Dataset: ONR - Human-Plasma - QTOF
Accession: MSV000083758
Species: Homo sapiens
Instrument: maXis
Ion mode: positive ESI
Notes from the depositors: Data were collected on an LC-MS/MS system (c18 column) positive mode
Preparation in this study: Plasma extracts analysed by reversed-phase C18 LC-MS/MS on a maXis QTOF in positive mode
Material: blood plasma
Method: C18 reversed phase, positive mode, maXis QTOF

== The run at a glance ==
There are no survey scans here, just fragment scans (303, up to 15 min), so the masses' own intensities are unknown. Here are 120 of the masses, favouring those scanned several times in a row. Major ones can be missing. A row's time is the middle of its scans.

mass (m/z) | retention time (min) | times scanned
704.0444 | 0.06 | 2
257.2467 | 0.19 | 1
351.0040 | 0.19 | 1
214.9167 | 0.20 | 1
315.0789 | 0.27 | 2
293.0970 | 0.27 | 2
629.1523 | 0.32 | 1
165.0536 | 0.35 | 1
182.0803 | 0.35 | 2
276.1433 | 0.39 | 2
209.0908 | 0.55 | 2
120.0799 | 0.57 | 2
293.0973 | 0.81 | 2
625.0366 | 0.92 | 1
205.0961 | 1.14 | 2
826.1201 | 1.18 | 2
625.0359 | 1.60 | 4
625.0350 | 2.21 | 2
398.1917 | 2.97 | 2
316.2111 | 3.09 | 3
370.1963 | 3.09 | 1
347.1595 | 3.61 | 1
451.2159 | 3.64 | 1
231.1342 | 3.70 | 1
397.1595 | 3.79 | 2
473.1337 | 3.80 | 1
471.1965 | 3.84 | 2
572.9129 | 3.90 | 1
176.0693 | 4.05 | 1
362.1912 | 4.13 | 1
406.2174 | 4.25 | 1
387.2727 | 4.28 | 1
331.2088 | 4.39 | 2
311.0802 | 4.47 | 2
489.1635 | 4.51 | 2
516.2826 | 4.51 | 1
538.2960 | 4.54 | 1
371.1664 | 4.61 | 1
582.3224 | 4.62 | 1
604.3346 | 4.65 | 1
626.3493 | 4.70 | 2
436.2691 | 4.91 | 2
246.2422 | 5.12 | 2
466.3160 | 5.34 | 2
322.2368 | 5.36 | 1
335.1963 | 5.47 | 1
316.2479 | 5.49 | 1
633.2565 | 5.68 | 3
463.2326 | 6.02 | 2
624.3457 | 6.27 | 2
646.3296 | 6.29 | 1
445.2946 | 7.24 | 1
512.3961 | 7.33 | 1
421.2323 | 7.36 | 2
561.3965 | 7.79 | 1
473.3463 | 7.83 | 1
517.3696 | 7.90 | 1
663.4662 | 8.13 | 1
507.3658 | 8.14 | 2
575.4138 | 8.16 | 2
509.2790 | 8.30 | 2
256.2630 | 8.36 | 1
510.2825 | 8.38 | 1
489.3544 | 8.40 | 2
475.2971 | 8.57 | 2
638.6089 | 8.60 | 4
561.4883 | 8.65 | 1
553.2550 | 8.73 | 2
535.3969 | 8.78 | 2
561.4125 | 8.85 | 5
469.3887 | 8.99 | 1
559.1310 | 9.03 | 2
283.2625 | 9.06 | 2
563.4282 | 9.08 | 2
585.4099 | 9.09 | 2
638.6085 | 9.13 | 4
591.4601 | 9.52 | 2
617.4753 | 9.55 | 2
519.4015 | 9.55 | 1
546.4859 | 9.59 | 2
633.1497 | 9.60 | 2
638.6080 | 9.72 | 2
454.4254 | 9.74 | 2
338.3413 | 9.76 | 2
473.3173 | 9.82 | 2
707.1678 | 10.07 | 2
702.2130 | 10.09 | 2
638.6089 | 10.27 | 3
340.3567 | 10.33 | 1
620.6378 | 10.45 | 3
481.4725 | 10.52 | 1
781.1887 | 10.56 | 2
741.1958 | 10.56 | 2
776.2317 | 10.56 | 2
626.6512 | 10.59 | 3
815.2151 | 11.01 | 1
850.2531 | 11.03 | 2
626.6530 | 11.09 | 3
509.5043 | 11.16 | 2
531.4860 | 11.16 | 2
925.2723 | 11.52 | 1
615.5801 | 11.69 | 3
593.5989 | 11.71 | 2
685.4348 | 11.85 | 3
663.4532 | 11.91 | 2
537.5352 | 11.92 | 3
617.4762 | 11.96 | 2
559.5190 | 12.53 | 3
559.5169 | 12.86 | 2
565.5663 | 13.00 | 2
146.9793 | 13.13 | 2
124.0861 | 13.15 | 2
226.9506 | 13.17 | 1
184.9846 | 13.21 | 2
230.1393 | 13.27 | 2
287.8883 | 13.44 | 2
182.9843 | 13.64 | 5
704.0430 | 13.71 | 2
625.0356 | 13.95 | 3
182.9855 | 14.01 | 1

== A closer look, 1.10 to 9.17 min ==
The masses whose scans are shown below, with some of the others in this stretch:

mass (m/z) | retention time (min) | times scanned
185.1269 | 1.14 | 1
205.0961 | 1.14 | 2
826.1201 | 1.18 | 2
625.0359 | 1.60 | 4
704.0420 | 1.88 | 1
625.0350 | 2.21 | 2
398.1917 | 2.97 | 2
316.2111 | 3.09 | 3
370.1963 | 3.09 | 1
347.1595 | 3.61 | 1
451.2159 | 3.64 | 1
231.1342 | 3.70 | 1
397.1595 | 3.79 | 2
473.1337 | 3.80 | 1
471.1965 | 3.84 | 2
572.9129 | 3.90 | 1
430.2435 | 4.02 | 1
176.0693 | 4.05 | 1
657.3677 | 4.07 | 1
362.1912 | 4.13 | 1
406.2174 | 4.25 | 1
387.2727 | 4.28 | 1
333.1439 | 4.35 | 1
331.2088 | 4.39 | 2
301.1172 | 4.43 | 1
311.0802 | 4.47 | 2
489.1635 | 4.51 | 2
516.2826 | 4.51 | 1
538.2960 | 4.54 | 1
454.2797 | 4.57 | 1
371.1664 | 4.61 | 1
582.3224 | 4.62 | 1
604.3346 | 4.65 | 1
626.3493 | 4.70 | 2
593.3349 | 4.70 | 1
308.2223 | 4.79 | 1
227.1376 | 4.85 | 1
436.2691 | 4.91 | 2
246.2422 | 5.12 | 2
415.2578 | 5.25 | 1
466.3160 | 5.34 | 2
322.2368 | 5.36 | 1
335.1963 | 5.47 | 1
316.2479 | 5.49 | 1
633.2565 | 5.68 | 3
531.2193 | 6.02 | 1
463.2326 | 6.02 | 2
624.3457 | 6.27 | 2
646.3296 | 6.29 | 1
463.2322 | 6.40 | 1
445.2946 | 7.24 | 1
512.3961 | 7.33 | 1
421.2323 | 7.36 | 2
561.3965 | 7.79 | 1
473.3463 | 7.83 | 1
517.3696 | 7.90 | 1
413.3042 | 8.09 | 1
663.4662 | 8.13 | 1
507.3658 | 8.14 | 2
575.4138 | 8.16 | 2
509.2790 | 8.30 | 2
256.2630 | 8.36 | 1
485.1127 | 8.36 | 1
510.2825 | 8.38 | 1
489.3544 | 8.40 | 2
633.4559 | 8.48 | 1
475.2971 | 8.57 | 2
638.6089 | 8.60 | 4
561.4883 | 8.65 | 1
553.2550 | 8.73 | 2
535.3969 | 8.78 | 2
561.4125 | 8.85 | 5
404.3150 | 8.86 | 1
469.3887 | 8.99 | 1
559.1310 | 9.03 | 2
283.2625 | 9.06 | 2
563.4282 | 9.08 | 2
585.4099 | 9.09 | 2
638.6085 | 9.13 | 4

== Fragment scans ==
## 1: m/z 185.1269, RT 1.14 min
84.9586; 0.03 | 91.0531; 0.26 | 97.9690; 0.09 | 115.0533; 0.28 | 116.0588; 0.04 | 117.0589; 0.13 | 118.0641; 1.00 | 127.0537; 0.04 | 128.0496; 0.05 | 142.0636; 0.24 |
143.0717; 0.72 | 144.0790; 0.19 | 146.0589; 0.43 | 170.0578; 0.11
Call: Ion formula probably C9H17N2O2+. Some main peaks are unassigned, so the spectrum may be mixed.

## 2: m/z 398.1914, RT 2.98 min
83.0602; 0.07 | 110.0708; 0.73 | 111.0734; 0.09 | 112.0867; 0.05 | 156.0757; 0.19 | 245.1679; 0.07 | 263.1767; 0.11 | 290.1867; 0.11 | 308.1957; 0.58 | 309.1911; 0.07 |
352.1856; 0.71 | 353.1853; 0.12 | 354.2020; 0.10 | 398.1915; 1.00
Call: Likely formula C18H27N3O7 ([M+H]+, ion C18H28N3O7+).
Structure candidates for C18H27N3O7 [M+H]+, most likely first: O=C(CCCCCCCCC(C(=O)O)C(=O)O)NC(Cc1cnc[nH]1)C(=O)O (in silico): 0.17; other: 0.83
Fragment ions: 398.1915 = precursor; 354.2020 = C17H28N3O5+ (loss of CO2); 352.1856 = C17H26N3O5+ (loss of CH2O2); 308.1957 = C16H26N3O3+ (loss of C2H2O4); 156.0757 = C6H10N3O2+; 112.0867 = C5H10N3+; 110.0708 = C5H8N3+; 83.0602 = C4H7N2+

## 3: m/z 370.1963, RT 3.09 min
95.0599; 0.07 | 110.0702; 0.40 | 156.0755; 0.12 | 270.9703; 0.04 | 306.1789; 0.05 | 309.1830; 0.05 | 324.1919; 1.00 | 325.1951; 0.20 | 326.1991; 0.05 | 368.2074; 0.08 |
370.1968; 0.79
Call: Likely formula C17H27N3O6 ([M+H]+, ion C17H28N3O6+).
Structure candidates for C17H27N3O6 [M+H]+, most likely first: O=C(O)CCCCCCCCC(O)C(=O)NC(Cc1cnc[nH]1)C(=O)O (in silico): 0.09; O=C(O)CCCCCCCC(O)CC(=O)NC(Cc1cnc[nH]1)C(=O)O (in silico): 0.05; other: 0.86
Fragment ions: 370.1968 = precursor; 324.1919 = C16H26N3O4+ (loss of CH2O2); 306.1789 = C16H24N3O3+ (loss of CH2O2 + H2O); 156.0755 = C6H10N3O2+; 110.0702 = C5H8N3+; 95.0599 = C5H7N2+

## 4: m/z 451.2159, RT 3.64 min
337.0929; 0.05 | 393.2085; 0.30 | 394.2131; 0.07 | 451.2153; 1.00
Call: Ion formula probably C25H31N4O2S+.
Fragment ions: 451.2153 = precursor; 393.2085 = C23H29N4S+ (loss of C2H2O2)

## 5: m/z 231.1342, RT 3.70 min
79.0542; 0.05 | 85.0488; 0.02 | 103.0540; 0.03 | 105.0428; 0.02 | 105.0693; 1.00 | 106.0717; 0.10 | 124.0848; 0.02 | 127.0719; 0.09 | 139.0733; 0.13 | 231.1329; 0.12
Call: [M+H]+ of C11H14N6; best candidate, uncertain: 2-N-[(2-methylphenyl)methyl]-1,3,5-triazine-2,4,6-triamine, Cc1ccccc1CNc1nc(N)nc(N)n1.
Structure candidates for C11H14N6 [M+H]+, most likely first: 2-N-[(2-methylphenyl)methyl]-1,3,5-triazine-2,4,6-triamine, Cc1ccccc1CNc1nc(N)nc(N)n1: 0.50; 2-N-[(4-methylphenyl)methyl]-1,3,5-triazine-2,4,6-triamine, Cc1ccc(CNc2nc(N)nc(N)n2)cc1: 0.04; other: 0.46
Fragment ions: 231.1329 = precursor; 79.0542 = C6H7+

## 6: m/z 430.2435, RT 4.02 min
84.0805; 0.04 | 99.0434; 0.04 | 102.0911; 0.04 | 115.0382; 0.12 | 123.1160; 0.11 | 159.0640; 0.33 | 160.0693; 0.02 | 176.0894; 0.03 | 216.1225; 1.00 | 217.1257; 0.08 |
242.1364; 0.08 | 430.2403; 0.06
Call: Likely COC(=O)CCC(=O)OCCN1C(C)(C)CC(OC(=O)CCC(=O)OC)CC1(C)C (C21H35NO8, [M+H]+). Likely class: Carboxylic acids and derivatives.
Structure candidates for C21H35NO8 [M+H]+, most likely first: COC(=O)CCC(=O)OCCN1C(C)(C)CC(OC(=O)CCC(=O)OC)CC1(C)C: 0.78; other: 0.22
Fragment ions: 430.2403 = precursor; 242.1364 = C12H20NO4+; 216.1225 = C10H18NO4+; 159.0640 = C7H11O4+ from *CCOC(=O)CCC(=O)OC; 123.1160 = C9H15+; 115.0382 = C5H7O3+ from *C(=O)CCC(=O)OC; 99.0434 = C5H7O2+

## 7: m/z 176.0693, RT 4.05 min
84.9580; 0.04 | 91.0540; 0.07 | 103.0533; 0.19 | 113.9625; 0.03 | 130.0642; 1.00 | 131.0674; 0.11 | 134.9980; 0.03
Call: Likely Indole-3-acetic acid, O=C(O)Cc1c[nH]c2ccccc12 (C10H9NO2, [M+H]+). Likely class: Indoles and derivatives.
Structure candidates for C10H9NO2 [M+H]+, most likely first: Indole-3-acetic acid, O=C(O)Cc1c[nH]c2ccccc12: 0.70; other: 0.30
Fragment ions: 130.0642 = C9H8N+ indolylmethyl (quinolinium); 103.0533 = C8H7+ (loss of C2H3NO2); 91.0540 = C7H7+ (loss of C3H3NO2)

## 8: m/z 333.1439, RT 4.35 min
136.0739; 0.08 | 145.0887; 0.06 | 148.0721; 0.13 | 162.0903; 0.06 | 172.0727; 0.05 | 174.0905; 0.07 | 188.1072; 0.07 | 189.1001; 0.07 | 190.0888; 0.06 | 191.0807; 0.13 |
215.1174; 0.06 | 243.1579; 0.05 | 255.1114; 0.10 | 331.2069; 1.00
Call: Likely calcium adduct ion: CaC11H25N4O5+.

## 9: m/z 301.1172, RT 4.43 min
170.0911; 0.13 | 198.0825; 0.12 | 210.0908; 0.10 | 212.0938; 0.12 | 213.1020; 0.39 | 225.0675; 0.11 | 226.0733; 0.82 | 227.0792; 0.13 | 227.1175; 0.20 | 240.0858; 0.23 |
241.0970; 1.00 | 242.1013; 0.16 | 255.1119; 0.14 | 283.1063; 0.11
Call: Likely formula C16H16N2O4 ([M+H]+, ion C16H17N2O4+).
Fragment ions: 283.1063 = C16H15N2O3+ (loss of H2O); 255.1119 = C15H15N2O2+ (loss of CH2O2); 241.0970 = C14H13N2O2+ (loss of C2H4O2); 227.1175 = C14H15N2O+ (loss of C2H2O3); 226.0733 = C13H10N2O2+•; 213.1020 = C13H13N2O+ (loss of C3H4O3); 212.0938 = C13H12N2O+•; 210.0908 = C14H12NO+ (loss of C2H5NO3)

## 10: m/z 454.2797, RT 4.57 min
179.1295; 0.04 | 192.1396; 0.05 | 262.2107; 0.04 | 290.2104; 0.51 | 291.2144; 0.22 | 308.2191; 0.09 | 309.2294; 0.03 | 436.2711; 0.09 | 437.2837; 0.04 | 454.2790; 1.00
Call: Likely formula C24H39NO7 ([M+H]+, ion C24H40NO7+).
Fragment ions: 454.2790 = precursor; 308.2191 = C18H30NO3+; 290.2104 = C18H28NO2+

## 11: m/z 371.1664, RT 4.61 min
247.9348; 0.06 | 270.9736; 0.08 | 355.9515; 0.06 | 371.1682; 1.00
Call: Ion formula probably C16H28NaO8+. A better scan would help confirm this.

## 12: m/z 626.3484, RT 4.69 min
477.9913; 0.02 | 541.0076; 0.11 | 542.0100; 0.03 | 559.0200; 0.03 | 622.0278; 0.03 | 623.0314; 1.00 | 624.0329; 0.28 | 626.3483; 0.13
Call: Ion formula probably C32H52NO11+. A better scan would help confirm this. Some main peaks are unassigned, so the spectrum may be mixed.

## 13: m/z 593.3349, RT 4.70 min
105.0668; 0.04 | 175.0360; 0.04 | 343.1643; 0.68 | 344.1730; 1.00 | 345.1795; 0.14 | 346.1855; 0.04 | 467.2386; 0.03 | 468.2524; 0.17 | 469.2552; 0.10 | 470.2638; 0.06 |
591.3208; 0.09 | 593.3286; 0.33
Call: Likely formula C33H44N4O6 ([M+H]+, ion C33H45N4O6+).
Structure candidates for C33H44N4O6 [M+H]+, most likely first: CCC1=C(C)C(=O)NC1CC1=NC(=Cc2[nH]c(CC3NC(=O)C(CC)C3C)c(C)c2CCC(=O)O)C(CCC(=O)O)=C1C (in silico): 0.12; CCC=C(C)C(Cc1[nH]c(C=C2N=C(CC3NC(=O)C(C)=C3CC)C(C)=C2CCC(=O)O)c(CCC(=O)O)c1C)NC=O: 0.04; other: 0.84
Fragment ions: 593.3286 = precursor; 469.2552 = C28H37O6+; 468.2524 = C31H34NO3+; 345.1795 = C19H25N2O4+; 344.1730 = C22H22N3O+; 343.1643 = C19H23N2O4+

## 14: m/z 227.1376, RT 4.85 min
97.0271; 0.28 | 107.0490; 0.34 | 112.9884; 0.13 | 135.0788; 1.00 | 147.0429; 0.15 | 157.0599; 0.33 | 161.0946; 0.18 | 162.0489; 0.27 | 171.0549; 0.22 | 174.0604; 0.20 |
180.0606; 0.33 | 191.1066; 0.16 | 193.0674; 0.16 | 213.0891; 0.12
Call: Ion formula probably C11H19N2O3+. A better scan would help confirm this. Some main peaks are unassigned, so the spectrum may be mixed.

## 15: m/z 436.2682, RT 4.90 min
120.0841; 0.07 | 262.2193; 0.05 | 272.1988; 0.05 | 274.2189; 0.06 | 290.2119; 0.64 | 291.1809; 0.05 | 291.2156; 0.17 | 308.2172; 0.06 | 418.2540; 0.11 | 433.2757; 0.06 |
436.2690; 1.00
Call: The ion is C24H38NO6+. A better scan would help confirm this.

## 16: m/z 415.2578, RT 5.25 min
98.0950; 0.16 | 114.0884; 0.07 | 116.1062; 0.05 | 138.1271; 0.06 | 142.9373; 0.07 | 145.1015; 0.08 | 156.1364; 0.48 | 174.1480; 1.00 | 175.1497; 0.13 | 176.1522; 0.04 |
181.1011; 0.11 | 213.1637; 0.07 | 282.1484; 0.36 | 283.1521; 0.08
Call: By mass alone: 145.1015 C11H13+, 138.1271 C9H16N+, 98.0950 C6H12N+.

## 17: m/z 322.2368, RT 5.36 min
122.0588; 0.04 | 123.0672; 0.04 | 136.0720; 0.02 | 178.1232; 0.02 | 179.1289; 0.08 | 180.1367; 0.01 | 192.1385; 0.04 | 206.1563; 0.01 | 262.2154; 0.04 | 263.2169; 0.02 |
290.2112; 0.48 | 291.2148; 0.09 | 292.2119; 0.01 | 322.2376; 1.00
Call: Tentatively methyl 12-(5-hydroxy-6-methyl-2-pyridinyl)dodecanoate, COC(=O)CCCCCCCCCCCc1ccc(O)c(C)n1 or a related isomer (C19H31NO3, [M+H]+).
Structure candidates for C19H31NO3 [M+H]+, most likely first: methyl 12-(5-hydroxy-6-methyl-2-pyridinyl)dodecanoate, COC(=O)CCCCCCCCCCCc1ccc(O)c(C)n1: 0.27; other: 0.73
Fragment ions: 322.2376 = precursor; 290.2112 = C18H28NO2+ (loss of CH4O); 262.2154 = C17H28NO+ (loss of C2H4O2); 179.1289 = C11H17NO+•; 122.0588 = C7H8NO+

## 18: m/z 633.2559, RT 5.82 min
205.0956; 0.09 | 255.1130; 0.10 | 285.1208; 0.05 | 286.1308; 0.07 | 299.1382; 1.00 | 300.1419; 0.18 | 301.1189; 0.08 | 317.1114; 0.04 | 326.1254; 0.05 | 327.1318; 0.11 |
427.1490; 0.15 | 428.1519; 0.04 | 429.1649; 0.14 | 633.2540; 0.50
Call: Ion formula probably C33H37N4O9+.
Fragment ions: 633.2540 = precursor; 327.1318 = C18H19N2O4+; 326.1254 = C21H16N3O+; 299.1382 = C17H19N2O3+; 286.1308 = C19H16N3+; 285.1208 = C16H17N2O3+; 255.1130 = C15H15N2O2+; 205.0956 = C11H13N2O2+

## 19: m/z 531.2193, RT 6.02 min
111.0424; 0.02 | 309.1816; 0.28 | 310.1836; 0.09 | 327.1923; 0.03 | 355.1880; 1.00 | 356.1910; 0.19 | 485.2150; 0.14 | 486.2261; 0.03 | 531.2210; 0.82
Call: Likely formula C26H36O10 ([M+Na]+, ion C26H36NaO10+).
Fragment ions: 531.2210 = precursor; 485.2150 = C25H34NaO8+ (loss of CH2O2)

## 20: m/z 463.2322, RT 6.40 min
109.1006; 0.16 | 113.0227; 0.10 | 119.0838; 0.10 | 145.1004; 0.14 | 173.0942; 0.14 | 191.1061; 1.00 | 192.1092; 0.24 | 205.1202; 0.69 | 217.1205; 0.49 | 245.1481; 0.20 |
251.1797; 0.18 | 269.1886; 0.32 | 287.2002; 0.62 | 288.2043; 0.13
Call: Ion formula probably C25H35O8+.
Fragment ions: 287.2002 = C19H27O2+; 269.1886 = C19H25O+; 251.1797 = C19H23+; 217.1205 = C14H17O2+; 205.1202 = C13H17O2+; 191.1061 = C12H15O2+; 173.0942 = C12H13O+; 145.1004 = C11H13+; 119.0838 = C9H11+; 113.0227 = C5H5O3+; 109.1006 = C8H13+

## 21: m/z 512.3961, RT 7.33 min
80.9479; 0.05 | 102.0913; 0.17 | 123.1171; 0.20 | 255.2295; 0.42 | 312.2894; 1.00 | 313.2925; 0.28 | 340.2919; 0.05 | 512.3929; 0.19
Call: Likely formula C29H53NO6 ([M+H]+, ion C29H54NO6+).
Structure candidates for C29H53NO6 [M+H]+, most likely first: CCCCCCCCCCCCCC(=O)OCCN1C(C)(C)CC(OC(=O)CCC(=O)O)CC1(C)C (in silico): 0.17; other: 0.83
Fragment ions: 512.3929 = precursor; 312.2894 = C19H38NO2+; 255.2295 = C16H31O2+; 123.1171 = C9H15+; 102.0913 = C5H12NO+

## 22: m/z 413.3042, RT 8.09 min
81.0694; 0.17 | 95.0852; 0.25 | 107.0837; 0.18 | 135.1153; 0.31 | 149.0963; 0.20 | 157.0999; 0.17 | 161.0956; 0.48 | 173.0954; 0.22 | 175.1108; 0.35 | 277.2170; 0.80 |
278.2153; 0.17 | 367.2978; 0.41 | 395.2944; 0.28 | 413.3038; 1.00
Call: Likely formula C27H40O3 ([M+H]+, ion C27H41O3+).
Structure candidates for C27H40O3 [M+H]+, most likely first: CC(CCCC(C)C1CCC2C3C=CC4=CC(=O)CCC4(C)C3CCC12C)C(=O)O (in silico): 0.15; COC(=O)CCCCC(C)C1CCC2C3C=CC4=CC(=O)CCC4(C)C3CCC12C: 0.04; other: 0.81
Fragment ions: 413.3038 = precursor; 395.2944 = C27H39O2+ (loss of H2O); 367.2978 = C26H39O+ (loss of CH2O2); 175.1108 = C12H15O+; 173.0954 = C12H13O+; 161.0956 = C11H13O+; 157.0999 = C12H13+; 149.0963 = C10H13O+; 135.1153 = C10H15+; 95.0852 = C7H11+; 81.0694 = C6H9+

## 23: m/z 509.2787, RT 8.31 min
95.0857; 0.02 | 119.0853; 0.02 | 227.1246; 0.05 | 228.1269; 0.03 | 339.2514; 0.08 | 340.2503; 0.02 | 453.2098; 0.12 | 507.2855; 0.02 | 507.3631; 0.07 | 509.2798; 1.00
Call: Ion formula probably C29H43NaO4P+. This ion alone may not settle the call.

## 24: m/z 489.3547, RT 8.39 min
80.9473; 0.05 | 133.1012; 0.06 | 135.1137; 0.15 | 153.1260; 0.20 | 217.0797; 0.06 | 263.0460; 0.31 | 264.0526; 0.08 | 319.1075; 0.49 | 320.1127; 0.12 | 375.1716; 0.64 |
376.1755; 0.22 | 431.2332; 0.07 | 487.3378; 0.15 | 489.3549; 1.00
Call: By mass alone: 133.1012 C10H13+.

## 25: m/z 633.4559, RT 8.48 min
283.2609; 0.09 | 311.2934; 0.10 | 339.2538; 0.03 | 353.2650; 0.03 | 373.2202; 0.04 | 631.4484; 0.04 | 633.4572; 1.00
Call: Ion formula probably C34H65O10+.
Fragment ions: 633.4572 = precursor; 373.2202 = C19H33O7+; 353.2650 = C21H37O4+; 311.2934 = C20H39O2+; 283.2609 = C18H35O2+

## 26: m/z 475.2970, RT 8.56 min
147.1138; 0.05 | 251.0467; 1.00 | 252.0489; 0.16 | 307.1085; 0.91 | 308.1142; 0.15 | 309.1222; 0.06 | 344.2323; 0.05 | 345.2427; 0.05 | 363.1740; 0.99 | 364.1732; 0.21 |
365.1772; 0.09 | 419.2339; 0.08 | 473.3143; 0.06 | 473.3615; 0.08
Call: Likely formula C28H43O4P ([M+H]+, ion C28H44O4P+).

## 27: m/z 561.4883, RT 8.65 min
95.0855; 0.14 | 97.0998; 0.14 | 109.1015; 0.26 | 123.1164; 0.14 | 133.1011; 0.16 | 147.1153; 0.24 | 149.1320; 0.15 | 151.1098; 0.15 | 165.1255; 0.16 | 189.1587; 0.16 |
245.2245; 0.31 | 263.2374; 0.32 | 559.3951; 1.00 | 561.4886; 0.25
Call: The ion is C36H65O4+. Likely class: Fatty Acyls.
Fragment ions: 561.4886 = precursor; 245.2245 = C18H29+; 165.1255 = C11H17O+; 151.1098 = C10H15O+; 149.1320 = C11H17+; 147.1153 = C11H15+; 133.1011 = C10H13+; 123.1164 = C9H15+; 109.1015 = C8H13+; 97.0998 = C7H13+; 95.0855 = C7H11+

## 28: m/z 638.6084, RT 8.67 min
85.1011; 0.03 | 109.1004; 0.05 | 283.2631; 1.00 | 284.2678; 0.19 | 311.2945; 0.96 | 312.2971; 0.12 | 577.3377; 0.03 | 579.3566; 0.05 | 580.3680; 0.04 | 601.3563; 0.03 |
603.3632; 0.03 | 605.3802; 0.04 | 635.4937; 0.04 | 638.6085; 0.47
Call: Ion formula probably C40H80NO4+.
Fragment ions: 638.6085 = precursor; 311.2945 = C20H39O2+; 283.2631 = C18H35O2+; 109.1004 = C8H13+

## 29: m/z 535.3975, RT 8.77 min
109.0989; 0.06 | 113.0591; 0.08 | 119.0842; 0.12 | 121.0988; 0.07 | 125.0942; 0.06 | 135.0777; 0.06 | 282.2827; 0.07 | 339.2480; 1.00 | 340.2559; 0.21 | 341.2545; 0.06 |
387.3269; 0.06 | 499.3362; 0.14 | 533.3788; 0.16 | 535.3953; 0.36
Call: By mass alone: 119.0842 C9H11+.

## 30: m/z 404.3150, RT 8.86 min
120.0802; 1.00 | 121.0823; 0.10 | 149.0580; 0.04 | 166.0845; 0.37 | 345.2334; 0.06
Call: Tentatively Phe-C16:0, CCCCCCCCCCCCCCCC(=O)NC(Cc1ccccc1)C(=O)O or a related isomer (C25H41NO3, [M+H]+).
Structure candidates for C25H41NO3 [M+H]+, most likely first: Phe-C16:0, CCCCCCCCCCCCCCCC(=O)NC(Cc1ccccc1)C(=O)O: 0.33; other: 0.67
Fragment ions: 166.0845 = C9H12NO2+; 120.0802 = C8H10N+

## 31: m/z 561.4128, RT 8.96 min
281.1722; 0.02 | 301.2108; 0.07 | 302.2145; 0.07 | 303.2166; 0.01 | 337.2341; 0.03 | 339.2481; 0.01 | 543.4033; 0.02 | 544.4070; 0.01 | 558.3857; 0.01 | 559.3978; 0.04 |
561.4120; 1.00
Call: Ion formula probably C34H57O6+. A better scan would help confirm this.

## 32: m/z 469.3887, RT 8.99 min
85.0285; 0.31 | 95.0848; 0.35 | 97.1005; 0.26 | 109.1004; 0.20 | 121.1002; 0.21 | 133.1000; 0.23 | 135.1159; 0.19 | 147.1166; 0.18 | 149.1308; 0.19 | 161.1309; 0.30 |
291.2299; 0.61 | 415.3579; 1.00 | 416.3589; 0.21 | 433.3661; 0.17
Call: Ion formula probably C28H53O5+. A better scan would help confirm this.
Structure candidates for C28H52O5 [M+H]+, most likely first: CC(CCCC(C)(O)CCCC(C)C(=O)O)CCCC1(C)CCC2CC(O)C(C)C(C)C2O1: 0.10; other: 0.90
Fragment ions: 433.3661 = C28H49O3+ (loss of 2 H2O); 161.1309 = C12H17+; 149.1308 = C11H17+; 147.1166 = C11H15+; 135.1159 = C10H15+; 133.1000 = C10H13+; 121.1002 = C9H13+; 109.1004 = C8H13+; 97.1005 = C7H13+; 95.0848 = C7H11+; 85.0285 = C4H5O2+

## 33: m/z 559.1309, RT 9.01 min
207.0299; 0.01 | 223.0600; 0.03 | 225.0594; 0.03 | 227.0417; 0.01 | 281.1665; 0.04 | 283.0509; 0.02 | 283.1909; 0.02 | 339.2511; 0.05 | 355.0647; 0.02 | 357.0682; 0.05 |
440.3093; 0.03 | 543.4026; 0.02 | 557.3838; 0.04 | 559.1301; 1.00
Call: Likely siloxane background ion. A better scan would help confirm this.

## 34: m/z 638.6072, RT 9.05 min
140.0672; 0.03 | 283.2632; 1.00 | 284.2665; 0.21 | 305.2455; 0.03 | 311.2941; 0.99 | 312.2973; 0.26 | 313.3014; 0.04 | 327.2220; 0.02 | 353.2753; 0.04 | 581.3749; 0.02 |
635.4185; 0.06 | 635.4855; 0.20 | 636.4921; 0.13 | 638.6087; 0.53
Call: Tentative formulas, best first: C40H80NO4+, score 0.47.

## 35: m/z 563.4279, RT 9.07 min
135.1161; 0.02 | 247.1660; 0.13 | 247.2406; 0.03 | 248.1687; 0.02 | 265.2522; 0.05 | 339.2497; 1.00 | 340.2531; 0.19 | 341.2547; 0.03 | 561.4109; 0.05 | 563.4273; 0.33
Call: Ion formula probably C32H60NaO6+.
Fragment ions: 563.4273 = precursor; 265.2522 = C18H33O+; 247.1660 = C14H24NaO2+

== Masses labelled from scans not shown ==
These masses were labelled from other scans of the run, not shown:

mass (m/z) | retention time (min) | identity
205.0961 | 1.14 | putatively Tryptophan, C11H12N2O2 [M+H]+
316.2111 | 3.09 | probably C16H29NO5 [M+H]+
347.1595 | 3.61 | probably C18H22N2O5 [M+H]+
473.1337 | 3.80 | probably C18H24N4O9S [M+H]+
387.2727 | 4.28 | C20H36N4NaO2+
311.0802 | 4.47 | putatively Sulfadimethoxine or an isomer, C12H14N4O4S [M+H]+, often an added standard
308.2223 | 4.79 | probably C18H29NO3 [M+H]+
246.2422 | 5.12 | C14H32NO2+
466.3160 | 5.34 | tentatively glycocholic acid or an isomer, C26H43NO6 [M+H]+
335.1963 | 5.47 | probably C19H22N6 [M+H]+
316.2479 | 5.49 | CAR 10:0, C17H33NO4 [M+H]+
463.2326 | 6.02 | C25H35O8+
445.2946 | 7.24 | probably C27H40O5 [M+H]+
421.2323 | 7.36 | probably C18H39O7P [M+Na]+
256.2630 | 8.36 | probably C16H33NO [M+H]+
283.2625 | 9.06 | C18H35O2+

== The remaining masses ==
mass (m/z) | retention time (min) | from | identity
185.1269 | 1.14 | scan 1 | tentatively C9H17N2O2+ (the spectrum may be mixed)
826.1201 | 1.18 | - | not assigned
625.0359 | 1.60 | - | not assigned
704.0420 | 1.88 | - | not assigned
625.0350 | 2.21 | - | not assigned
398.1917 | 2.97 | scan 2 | probably C18H27N3O7 [M+H]+
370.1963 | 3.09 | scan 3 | probably C17H27N3O6 [M+H]+
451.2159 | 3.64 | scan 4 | tentatively C25H31N4O2S+
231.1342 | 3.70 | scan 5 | tentatively 2-N-[(2-methylphenyl)methyl]-1,3,5-triazine-2,4,6-triamine, C11H14N6 [M+H]+
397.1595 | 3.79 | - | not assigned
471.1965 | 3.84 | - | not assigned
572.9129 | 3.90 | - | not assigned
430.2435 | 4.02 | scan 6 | likely COC(=O)CCC(=O)OCCN1C(C)(C)CC(OC(=O)CCC(=O)OC)CC1(C)C, C21H35NO8 [M+H]+, usually a lab contaminant
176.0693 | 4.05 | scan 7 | likely Indole-3-acetic acid, C10H9NO2 [M+H]+
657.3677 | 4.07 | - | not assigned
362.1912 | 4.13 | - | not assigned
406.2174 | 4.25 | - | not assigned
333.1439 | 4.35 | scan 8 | probably a calcium adduct ion
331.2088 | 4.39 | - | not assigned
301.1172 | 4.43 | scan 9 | probably C16H16N2O4 [M+H]+
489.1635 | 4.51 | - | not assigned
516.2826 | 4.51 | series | probably an ethoxylated polymer, in a series with steps of C2H4O
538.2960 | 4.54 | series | probably an ethoxylated polymer, in a series with steps of C2H4O
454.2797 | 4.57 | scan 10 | probably C24H39NO7 [M+H]+
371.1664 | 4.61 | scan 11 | tentatively C16H28NaO8+
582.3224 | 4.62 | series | probably an ethoxylated polymer, in a series with steps of C2H4O
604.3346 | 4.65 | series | probably an ethoxylated polymer, in a series with steps of C2H4O
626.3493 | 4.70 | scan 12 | tentatively C32H52NO11+ (the spectrum may be mixed), in a PEG-type series, so probably a contaminant
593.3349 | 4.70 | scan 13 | probably C33H44N4O6 [M+H]+
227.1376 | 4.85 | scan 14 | tentatively C11H19N2O3+ (the spectrum may be mixed)
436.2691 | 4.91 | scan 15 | probably C24H38NO6+
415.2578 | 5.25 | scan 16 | not assigned
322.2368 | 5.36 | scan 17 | tentatively methyl 12-(5-hydroxy-6-methyl-2-pyridinyl)dodecanoate or an isomer, C19H31NO3 [M+H]+
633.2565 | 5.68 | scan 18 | tentatively C33H37N4O9+
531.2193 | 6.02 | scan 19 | probably C26H36O10 [M+Na]+
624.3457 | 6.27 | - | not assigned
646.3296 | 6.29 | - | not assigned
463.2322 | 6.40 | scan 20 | tentatively C25H35O8+
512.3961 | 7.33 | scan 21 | probably C29H53NO6 [M+H]+
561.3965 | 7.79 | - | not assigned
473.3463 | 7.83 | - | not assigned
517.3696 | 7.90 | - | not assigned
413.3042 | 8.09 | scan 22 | probably C27H40O3 [M+H]+
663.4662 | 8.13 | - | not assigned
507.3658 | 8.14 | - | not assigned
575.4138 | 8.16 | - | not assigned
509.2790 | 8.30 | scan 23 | tentatively C29H43NaO4P+
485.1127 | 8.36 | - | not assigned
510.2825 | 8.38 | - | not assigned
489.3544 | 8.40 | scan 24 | not assigned
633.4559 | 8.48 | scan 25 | tentatively C34H65O10+
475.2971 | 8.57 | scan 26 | probably C28H43O4P [M+H]+
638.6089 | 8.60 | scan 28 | tentatively C40H80NO4+
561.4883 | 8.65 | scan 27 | C36H65O4+
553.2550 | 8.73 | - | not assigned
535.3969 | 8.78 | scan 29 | not assigned
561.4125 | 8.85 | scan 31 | tentatively C34H57O6+
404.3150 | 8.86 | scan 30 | tentatively Phe-C16:0 or an isomer, C25H41NO3 [M+H]+
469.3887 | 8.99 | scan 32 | tentatively C28H53O5+
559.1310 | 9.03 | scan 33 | probably a siloxane background ion
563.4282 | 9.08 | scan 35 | tentatively C32H60NaO6+
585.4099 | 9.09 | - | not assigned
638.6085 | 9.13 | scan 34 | not assigned